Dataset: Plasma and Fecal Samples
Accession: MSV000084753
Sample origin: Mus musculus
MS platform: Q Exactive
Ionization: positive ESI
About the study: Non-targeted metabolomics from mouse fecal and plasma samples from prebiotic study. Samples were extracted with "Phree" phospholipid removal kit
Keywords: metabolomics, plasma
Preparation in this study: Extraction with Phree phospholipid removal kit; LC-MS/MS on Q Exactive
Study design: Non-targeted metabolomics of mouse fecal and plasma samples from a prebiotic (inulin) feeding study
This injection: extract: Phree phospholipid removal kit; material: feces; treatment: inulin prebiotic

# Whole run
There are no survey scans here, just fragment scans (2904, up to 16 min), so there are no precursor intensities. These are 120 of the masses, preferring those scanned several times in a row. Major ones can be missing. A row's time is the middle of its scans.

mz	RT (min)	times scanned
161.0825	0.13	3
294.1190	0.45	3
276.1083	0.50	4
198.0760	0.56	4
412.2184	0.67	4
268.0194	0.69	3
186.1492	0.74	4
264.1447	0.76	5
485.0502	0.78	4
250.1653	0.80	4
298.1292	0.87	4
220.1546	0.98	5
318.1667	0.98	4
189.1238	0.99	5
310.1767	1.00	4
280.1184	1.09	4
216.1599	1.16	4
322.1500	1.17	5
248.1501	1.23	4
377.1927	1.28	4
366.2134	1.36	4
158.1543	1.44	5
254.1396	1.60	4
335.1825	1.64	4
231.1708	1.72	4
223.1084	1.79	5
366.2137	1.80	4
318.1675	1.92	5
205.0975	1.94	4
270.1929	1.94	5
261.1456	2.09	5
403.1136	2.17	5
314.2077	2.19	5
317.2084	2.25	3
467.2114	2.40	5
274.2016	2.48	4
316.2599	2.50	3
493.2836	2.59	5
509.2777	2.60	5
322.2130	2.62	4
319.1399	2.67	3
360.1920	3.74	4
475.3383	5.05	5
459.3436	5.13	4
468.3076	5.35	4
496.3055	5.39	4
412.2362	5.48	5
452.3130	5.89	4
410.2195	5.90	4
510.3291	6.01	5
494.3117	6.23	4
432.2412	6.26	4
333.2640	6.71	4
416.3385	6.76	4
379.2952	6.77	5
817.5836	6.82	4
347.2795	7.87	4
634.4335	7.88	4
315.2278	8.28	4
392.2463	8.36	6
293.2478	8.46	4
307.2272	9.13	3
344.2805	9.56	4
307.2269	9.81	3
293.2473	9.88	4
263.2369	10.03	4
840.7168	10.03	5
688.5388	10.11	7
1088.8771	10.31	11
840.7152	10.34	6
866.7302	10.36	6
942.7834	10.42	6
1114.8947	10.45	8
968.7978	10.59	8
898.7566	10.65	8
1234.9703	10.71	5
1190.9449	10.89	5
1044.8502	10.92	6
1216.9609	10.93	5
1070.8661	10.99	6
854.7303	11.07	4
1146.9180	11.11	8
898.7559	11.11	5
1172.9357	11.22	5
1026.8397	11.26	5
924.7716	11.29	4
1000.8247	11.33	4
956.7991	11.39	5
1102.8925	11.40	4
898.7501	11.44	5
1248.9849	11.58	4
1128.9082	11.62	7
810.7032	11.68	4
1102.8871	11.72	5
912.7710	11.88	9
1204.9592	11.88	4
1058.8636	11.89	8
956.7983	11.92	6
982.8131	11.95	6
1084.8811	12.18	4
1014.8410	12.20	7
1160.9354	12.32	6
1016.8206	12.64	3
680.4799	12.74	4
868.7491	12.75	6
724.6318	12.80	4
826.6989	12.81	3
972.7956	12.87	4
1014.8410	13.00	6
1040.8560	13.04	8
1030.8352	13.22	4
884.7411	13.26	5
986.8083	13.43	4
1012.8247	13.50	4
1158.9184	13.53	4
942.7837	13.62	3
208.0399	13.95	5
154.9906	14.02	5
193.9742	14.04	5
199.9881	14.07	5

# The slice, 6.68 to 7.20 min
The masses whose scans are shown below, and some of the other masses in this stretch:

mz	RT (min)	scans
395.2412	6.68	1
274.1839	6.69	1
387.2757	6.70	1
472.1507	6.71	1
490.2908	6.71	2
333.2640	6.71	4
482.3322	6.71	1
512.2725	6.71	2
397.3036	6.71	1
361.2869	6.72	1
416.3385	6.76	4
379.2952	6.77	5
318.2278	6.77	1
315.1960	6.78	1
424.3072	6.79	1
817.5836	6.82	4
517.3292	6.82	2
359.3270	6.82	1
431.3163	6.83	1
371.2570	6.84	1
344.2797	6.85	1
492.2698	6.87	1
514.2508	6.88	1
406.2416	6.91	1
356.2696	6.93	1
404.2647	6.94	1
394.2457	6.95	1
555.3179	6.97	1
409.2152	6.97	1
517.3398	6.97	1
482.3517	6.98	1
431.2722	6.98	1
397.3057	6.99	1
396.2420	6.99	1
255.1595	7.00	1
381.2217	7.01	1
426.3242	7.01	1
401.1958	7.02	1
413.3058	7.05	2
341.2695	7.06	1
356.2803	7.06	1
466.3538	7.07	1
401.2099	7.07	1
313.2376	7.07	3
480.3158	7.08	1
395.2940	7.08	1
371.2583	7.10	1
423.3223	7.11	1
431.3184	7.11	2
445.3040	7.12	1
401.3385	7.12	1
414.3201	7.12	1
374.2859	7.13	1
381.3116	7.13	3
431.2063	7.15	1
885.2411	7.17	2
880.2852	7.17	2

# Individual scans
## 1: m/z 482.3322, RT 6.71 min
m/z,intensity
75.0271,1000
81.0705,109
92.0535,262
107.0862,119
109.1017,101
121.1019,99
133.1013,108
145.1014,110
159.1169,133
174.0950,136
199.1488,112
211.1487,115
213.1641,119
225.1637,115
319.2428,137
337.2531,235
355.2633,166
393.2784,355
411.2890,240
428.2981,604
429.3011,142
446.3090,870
Fragment formulas: 446.3090 C27H44NO2S+, 428.2981 C27H42NOS+, 355.2633 C24H35O2+, 337.2531 C24H33O+, 92.0535 C3H10NS+, 75.0271 C3H7S+. Tentatively CSCCNC(=O)CCC(C)C1CCC2C3C(O)C(O)C4CC(O)CCC4(C)C3CCC12C (C27H47NO4S, [M+H]+).
Chance of each structure for C27H47NO4S [M+H]+:
  53% CSCCNC(=O)CCC(C)C1CCC2C3C(O)C(O)C4CC(O)CCC4(C)C3CCC12C
  17% CSCCNC(=O)CCC(C)C1CCC2C3C(O)CC4CC(O)CCC4(C)C3CC(O)C12C
  30% not listed

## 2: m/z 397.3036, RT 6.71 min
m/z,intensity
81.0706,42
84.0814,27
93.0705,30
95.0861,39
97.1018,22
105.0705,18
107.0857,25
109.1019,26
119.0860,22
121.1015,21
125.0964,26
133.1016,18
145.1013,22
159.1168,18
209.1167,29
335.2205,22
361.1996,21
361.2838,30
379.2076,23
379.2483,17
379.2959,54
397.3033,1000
Losses from the precursor: 2 H2O to 361.2838. Small ions: 125.0964 C8H13O+, 95.0861 C7H11+, 93.0705 C7H9+, 84.0814 C5H10N+, 81.0706 C6H9+. Possible markers: 84.0814 (lysine or pipecolate immonium). No formula scored well. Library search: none.

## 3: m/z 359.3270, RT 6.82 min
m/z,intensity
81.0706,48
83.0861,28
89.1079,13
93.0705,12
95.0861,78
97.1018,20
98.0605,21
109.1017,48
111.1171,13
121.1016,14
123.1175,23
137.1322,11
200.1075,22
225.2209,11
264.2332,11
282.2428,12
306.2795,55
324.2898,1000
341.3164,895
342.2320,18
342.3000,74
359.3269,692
Assigned product ions: 342.3000 C20H40NO3+, 341.3164 C20H41N2O2+, 324.2898 C20H38NO2+, 306.2795 C20H36NO+, 95.0861 C7H11+, 81.0706 C6H9+. C20H43N2O3+; most likely C20H42N2O3 as [M+H]+. No structure assigned.
Chance of each structure for C20H42N2O3 [M+H]+:
  8% NCCCCNC(=O)CCCCCCCCC(O)CCCCCCO (in silico)
  7% NCCCCNC(=O)CCCCCCCC(O)CCCCCCCO (in silico)
  85% not listed

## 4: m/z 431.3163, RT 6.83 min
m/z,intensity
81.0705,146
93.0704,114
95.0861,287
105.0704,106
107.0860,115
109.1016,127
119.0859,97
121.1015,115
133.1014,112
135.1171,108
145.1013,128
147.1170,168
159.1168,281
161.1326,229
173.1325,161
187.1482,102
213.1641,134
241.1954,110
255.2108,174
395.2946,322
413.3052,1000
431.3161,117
Assigned ions: 413.3052 C27H41O3+, 395.2946 C27H39O2+, 255.2108 C19H27+, 161.1326 C12H17+, 159.1168 C12H15+, 95.0861 C7H11+. Ion formula C27H43O4+; adduct and structure open. Class: Steroids and steroid derivatives.

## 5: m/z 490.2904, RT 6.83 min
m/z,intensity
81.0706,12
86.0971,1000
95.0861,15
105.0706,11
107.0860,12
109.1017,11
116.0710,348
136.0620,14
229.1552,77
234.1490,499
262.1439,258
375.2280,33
Fragments: 262.1439 C15H20NO3+, 234.1490 C14H20NO2+, 229.1552 C11H21N2O3+, 116.0710 C5H10NO2+, 86.0971 C5H12N+. C26H40N3O6+; most likely C26H39N3O6 as [M+H]+. No structure assigned. Class: Carboxylic acids and derivatives.

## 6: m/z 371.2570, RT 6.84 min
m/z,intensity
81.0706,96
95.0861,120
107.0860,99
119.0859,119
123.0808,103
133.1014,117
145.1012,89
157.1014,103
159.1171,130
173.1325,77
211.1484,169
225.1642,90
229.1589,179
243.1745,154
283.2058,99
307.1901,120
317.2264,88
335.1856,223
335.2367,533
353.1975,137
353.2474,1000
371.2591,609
Fragment formulas: 353.2474 C24H33O2+, 335.2367 C24H31O+, 243.1745 C17H23O+, 229.1589 C16H21O+, 211.1484 C16H19+, 159.1171 C12H15+. Ion formula C24H35O3+; adduct and structure open. Class: Steroids and steroid derivatives.

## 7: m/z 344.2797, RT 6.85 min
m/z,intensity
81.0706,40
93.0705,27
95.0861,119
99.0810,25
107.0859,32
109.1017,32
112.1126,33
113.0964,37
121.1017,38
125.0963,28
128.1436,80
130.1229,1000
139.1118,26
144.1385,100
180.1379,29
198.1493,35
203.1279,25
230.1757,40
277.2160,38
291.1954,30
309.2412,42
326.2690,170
Fragment formulas: 326.2690 C19H36NO3+, 144.1385 C8H18NO+, 130.1229 C7H16NO+, 95.0861 C7H11+. Ion formula C19H38NO4+; adduct and structure open.

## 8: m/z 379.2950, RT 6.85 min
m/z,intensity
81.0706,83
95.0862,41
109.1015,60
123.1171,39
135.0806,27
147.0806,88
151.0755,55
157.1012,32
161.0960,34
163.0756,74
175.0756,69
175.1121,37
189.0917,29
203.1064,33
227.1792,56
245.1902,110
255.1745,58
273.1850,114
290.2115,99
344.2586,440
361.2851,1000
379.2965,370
Fragments: 361.2851 C22H37N2O2+, 344.2586 C22H34NO2+, 290.2115 C18H28NO2+, 245.1902 C17H25O+, 147.0806 C10H11O+, 81.0706 C6H9+. C22H39N2O3+; most likely C22H38N2O3 as [M+H]+. No structure assigned.

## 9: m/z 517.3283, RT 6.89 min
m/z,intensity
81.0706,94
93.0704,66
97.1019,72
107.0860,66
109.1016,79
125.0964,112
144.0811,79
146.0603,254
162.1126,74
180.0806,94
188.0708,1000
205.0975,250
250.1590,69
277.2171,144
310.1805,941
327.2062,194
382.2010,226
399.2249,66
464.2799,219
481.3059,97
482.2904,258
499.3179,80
Assigned product ions: 310.1805 C20H24NO2+, 188.0708 C11H10NO2+. Ion formula C29H45N2O6+; adduct and structure open.

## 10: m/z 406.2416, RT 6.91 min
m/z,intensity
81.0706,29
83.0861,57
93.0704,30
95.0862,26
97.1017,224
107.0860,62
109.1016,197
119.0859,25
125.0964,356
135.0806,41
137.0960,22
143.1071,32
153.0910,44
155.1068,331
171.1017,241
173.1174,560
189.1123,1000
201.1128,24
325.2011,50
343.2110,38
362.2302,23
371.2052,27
Fragments: 189.1123 C9H17O4+, 173.1174 C9H17O3+, 155.1068 C9H15O2+, 125.0964 C8H13O+. C19H36NO8+; most likely C19H32O8 as [M+NH4]+. No structure assigned. Class: Fatty Acyls.
Chance of each structure for C19H32O8 [M+NH4]+:
  20% 9-(8-carboxyoctanoyloxymethoxy)-9-oxononanoic acid, O=C(O)CCCCCCCC(=O)OCOC(=O)CCCCCCCC(=O)O
  3% O=C(O)CCCCCCCC(=O)OC(CCCCCCCC(=O)O)C(=O)O (in silico)
  77% not listed

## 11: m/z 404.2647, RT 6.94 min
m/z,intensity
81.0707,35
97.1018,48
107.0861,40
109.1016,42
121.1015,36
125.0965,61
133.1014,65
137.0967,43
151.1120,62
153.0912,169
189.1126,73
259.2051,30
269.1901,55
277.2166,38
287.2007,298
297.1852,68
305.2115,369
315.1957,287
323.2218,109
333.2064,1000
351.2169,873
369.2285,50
Assigned ions: 351.2169 C20H31O5+, 333.2064 C20H29O4+, 305.2115 C19H29O3+. C20H38NO7+; most likely C20H34O7 as [M+NH4]+. No structure assigned.

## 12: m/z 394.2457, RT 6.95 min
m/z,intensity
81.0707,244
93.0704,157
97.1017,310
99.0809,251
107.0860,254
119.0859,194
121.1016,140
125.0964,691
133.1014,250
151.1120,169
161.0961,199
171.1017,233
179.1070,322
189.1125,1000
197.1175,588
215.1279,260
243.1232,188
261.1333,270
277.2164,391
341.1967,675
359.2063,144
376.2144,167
Small ions: 133.1014 C10H13+, 125.0964 C8H13O+, 107.0860 C8H11+, 99.0809 C6H11O+, 97.1017 C7H13+. Formula candidates: C18H36NO8+, score 0.14. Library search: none.

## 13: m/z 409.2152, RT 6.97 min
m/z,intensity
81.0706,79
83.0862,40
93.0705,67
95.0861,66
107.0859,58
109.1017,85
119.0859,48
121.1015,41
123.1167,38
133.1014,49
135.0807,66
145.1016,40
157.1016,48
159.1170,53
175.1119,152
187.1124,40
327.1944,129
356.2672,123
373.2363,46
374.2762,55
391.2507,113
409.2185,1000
Small ions: 109.1017 C8H13+, 107.0859 C8H11+, 95.0861 C7H11+, 93.0705 C7H9+, 81.0706 C6H9+. No formula scored well. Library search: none.

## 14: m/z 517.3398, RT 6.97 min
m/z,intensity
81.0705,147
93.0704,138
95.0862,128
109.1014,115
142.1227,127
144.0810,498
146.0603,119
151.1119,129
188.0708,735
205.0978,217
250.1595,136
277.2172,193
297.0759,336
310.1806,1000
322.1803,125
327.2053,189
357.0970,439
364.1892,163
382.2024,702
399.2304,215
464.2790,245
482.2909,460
Small ions: 144.0810 C10H10N+, 109.1014 C8H13+, 95.0862 C7H11+, 93.0704 C7H9+, 81.0705 C6H9+. No formula scored well. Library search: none.

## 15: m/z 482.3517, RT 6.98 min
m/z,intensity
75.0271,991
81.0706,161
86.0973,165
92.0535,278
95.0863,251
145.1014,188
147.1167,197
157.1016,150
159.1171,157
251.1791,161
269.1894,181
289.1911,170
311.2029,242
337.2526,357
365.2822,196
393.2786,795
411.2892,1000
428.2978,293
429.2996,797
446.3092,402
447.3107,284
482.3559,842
Small ions: 147.1167 C11H15+, 145.1014 C11H13+, 95.0863 C7H11+, 86.0973 C5H12N+, 81.0706 C6H9+. Possible markers: 86.0973 (leucine or isoleucine immonium). No formula scored well. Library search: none.

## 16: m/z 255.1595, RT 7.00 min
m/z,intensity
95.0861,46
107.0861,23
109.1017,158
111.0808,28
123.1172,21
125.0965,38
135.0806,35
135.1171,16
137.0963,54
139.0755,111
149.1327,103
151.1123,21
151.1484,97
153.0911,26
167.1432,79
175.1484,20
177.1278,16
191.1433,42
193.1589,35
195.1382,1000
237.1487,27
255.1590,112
Peaks explained: 195.1382 C12H19O2+, 139.0755 C8H11O2+, 109.1017 C8H13+. Ion formula C14H23O4+; adduct and structure open.

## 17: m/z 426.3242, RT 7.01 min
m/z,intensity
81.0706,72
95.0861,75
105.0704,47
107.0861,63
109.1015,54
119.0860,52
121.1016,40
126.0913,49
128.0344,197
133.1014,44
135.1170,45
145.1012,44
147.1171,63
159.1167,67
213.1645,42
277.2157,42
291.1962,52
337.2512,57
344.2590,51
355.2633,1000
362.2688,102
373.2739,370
Assigned ions: 373.2739 C24H37O3+, 355.2633 C24H35O2+, 95.0861 C7H11+. Tentative: cholic acid (C24H40O5, [M+NH4]+), CC(CCC(=O)O)C1CCC2C3C(O)CC4CC(O)CCC4(C)C3CC(O)C12C, or a close isomer.

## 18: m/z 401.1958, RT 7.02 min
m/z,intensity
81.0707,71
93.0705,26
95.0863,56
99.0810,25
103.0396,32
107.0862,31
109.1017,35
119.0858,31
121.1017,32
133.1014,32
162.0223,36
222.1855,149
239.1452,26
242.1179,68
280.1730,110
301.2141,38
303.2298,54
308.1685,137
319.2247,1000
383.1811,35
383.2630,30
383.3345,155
Small ions: 95.0863 C7H11+, 81.0707 C6H9+. No formula scored well. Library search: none.

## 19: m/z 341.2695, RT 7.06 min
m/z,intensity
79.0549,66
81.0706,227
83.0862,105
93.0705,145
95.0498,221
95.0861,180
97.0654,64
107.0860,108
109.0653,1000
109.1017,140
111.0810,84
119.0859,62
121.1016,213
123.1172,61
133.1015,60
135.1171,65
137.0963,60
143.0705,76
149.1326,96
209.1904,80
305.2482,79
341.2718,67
Fragment formulas: 121.1016 C9H13+, 109.0653 C7H9O+, 95.0498 C6H7O+, 81.0706 C6H9+. Ion formula C20H37O4+; adduct and structure open.

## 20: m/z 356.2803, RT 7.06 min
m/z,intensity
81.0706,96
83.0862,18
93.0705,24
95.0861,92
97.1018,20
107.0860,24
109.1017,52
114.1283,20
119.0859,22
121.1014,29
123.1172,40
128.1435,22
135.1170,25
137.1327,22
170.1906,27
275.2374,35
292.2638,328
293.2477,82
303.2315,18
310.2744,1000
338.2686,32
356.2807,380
Fragment formulas: 310.2744 C19H36NO2+, 292.2638 C19H34NO+. C20H38NO4+; most likely C20H37NO4 as [M+H]+. No structure assigned.
Chance of each structure for C20H37NO4 [M+H]+:
  15% NC(CCCCCCCCC=CCCCCCCCC(=O)O)C(=O)O (in silico)
  11% 18-(carboxymethylamino)octadec-9-enoic acid, O=C(O)CCCCCCCC=CCCCCCCCCNCC(=O)O
  74% not listed

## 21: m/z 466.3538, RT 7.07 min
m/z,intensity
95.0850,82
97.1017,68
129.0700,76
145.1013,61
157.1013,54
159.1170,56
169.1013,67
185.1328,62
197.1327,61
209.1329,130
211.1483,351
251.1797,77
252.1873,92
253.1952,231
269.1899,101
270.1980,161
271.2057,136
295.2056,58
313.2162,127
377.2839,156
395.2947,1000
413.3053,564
Fragment formulas: 413.3053 C27H41O3+, 395.2947 C27H39O2+, 377.2839 C27H37O+, 253.1952 C19H25+, 211.1483 C16H19+, 95.0850 C7H11+. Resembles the [M+NH4]+ spectrum of trihydroxycholestanoic acid (CC(CCCC(C)C1CCC2C3C(O)CC4CC(O)CCC4(C)C3CC(O)C12C)C(=O)O, m/z 468.3684); the precursor differs by -H2. Ion C27H48NO5+, neutral C27H44O5. Probably two fewer hydrogens (one more ring or double bond); the site is not known. The scaffold is a hypothesis.

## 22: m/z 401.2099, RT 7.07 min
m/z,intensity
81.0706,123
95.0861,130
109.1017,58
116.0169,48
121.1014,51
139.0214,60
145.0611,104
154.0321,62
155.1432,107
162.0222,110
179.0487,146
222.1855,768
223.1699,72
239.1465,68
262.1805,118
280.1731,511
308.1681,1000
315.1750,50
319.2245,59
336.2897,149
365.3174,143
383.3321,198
Assigned ions: 308.1681 C17H26NO2S+, 280.1731 C16H26NOS+, 222.1855 C14H24NO+, 95.0861 C7H11+. C19H33N2O5S+; most likely C19H32N2O5S as [M+H]+. No structure assigned.

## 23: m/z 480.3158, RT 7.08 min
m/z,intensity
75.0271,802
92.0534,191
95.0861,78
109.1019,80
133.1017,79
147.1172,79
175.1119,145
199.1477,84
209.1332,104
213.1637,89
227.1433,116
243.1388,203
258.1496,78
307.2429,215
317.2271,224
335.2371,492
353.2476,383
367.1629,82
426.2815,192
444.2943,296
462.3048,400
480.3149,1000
Assigned product ions: 462.3048 C27H44NO3S+, 353.2476 C24H33O2+, 335.2371 C24H31O+, 75.0271 C3H7S+. C27H46NO4S+; most likely C27H45NO4S as [M+H]+. No structure assigned. Class: Steroids and steroid derivatives.
Chance of each structure for C27H45NO4S [M+H]+:
  14% CSCCNC(=O)CCC(C)C1CCC2C3C(O)CC4CC(O)CCC4(C)C3CC(=O)C12C (in silico)
  86% not listed

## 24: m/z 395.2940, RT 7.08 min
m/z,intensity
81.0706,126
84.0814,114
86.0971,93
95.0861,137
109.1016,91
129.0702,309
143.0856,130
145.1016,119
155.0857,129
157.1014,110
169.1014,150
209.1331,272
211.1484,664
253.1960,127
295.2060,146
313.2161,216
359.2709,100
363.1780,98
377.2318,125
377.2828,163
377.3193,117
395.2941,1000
Losses from the precursor: H2O to 377.2828. Small ions: 169.1014 C13H13+, 155.0857 C12H11+, 143.0856 C11H11+, 129.0702 C10H9+, 95.0861 C7H11+. No formula scored well. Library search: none.

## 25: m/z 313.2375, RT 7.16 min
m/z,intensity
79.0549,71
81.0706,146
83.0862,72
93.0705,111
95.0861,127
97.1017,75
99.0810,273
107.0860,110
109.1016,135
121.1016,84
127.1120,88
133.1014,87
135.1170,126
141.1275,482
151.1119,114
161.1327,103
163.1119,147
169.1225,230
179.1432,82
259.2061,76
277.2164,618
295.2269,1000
Peaks explained: 295.2269 C18H31O3+, 277.2164 C18H29O2+, 99.0810 C6H11O+. Level 3: related to FA 18:2;O, with +O (+15.9949 Da). That gives C18H32O4 ([M+H]+). Likely change: an extra oxygen (hydroxylated or oxidized form). The scaffold is a hypothesis.

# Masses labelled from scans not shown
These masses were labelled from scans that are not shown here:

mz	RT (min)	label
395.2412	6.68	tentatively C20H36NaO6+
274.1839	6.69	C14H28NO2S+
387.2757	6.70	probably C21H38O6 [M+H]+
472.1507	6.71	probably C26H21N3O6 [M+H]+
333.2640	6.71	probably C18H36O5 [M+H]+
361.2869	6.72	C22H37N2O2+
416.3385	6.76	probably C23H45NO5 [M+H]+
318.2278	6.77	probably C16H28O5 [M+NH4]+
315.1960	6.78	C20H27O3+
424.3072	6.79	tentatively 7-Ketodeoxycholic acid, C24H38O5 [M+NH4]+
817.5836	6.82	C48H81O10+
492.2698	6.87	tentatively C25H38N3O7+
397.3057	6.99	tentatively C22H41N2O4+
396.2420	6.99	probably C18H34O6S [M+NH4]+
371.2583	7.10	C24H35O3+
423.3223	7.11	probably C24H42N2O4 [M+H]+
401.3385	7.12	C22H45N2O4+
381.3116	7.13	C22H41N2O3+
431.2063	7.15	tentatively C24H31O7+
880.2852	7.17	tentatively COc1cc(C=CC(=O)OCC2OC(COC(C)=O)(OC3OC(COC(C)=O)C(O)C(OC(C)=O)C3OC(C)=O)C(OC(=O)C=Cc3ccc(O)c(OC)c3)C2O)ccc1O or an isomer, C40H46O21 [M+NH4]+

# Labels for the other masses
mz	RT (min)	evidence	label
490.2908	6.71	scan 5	probably C26H39N3O6 [M+H]+
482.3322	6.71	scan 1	tentatively CSCCNC(=O)CCC(C)C1CCC2C3C(O)C(O)C4CC(O)CCC4(C)C3CCC12C, C27H47NO4S [M+H]+
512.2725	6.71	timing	probably [M+Na]+ of the molecule that gives 490.2908 (C26H39N3O6)
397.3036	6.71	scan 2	unknown
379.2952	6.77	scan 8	probably C22H38N2O3 [M+H]+
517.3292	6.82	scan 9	C29H45N2O6+
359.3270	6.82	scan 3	probably C20H42N2O3 [M+H]+
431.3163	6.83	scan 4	C27H43O4+
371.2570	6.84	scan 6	C24H35O3+
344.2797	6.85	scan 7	C19H38NO4+
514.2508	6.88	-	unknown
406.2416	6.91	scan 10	probably C19H32O8 [M+NH4]+
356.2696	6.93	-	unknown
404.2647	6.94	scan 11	probably C20H34O7 [M+NH4]+
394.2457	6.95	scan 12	unknown
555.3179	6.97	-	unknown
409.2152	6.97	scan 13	unknown
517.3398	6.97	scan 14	unknown
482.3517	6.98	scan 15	unknown
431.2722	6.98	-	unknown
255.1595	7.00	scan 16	C14H23O4+
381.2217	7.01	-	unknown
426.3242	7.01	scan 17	tentatively cholic acid or an isomer, C24H40O5 [M+NH4]+
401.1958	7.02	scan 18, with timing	probably [M+Na]+ of the molecule that gives 396.2420 (C18H34O6S)
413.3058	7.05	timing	probably [M+H-2H2O]+ of the molecule that gives 466.3538 (C27H44O5)
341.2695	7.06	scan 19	C20H37O4+
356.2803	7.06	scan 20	probably C20H37NO4 [M+H]+
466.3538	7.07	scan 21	probably C27H44O5 [M+NH4]+
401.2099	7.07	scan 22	probably C19H32N2O5S [M+H]+
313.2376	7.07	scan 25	probably C18H32O4 [M+H]+
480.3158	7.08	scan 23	probably C27H45NO4S [M+H]+
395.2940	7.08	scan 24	unknown
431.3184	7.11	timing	probably [M+H-H2O]+ of the molecule that gives 466.3538 (C27H44O5)
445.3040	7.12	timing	probably [M+Na]+ of the molecule that gives 423.3223 (C24H42N2O4)
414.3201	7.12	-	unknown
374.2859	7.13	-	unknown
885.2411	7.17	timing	probably [M+Na]+ of the molecule that gives 880.2852 (C40H46O21)

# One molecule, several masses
- At 6.71 min, 2 masses probably come from one molecule, C26H39N3O6: 490.2908 [M+H]+ and 512.2725 [M+Na]+.
- At 6.99 min, 2 masses probably come from one molecule, C18H34O6S: 396.2420 [M+NH4]+ and 401.1958 [M+Na]+.
- At 7.07 min, 3 masses probably come from one molecule, C27H44O5: 466.3538 [M+NH4]+, 431.3184 [M+H-H2O]+ and 413.3058 [M+H-2H2O]+.
- At 7.11 min, 2 masses probably come from one molecule, C24H42N2O4: 423.3223 [M+H]+ and 445.3040 [M+Na]+.
- At 7.17 min, 2 masses probably come from one molecule, tentatively COc1cc(C=CC(=O)OCC2OC(COC(C)=O)(OC3OC(COC(C)=O)C(O)C(OC(C)=O)C3OC(C)=O)C(OC(=O)C=Cc3ccc(O)c(OC)c3)C2O)ccc1O or an isomer (C40H46O21): 880.2852 [M+NH4]+ and 885.2411 [M+Na]+.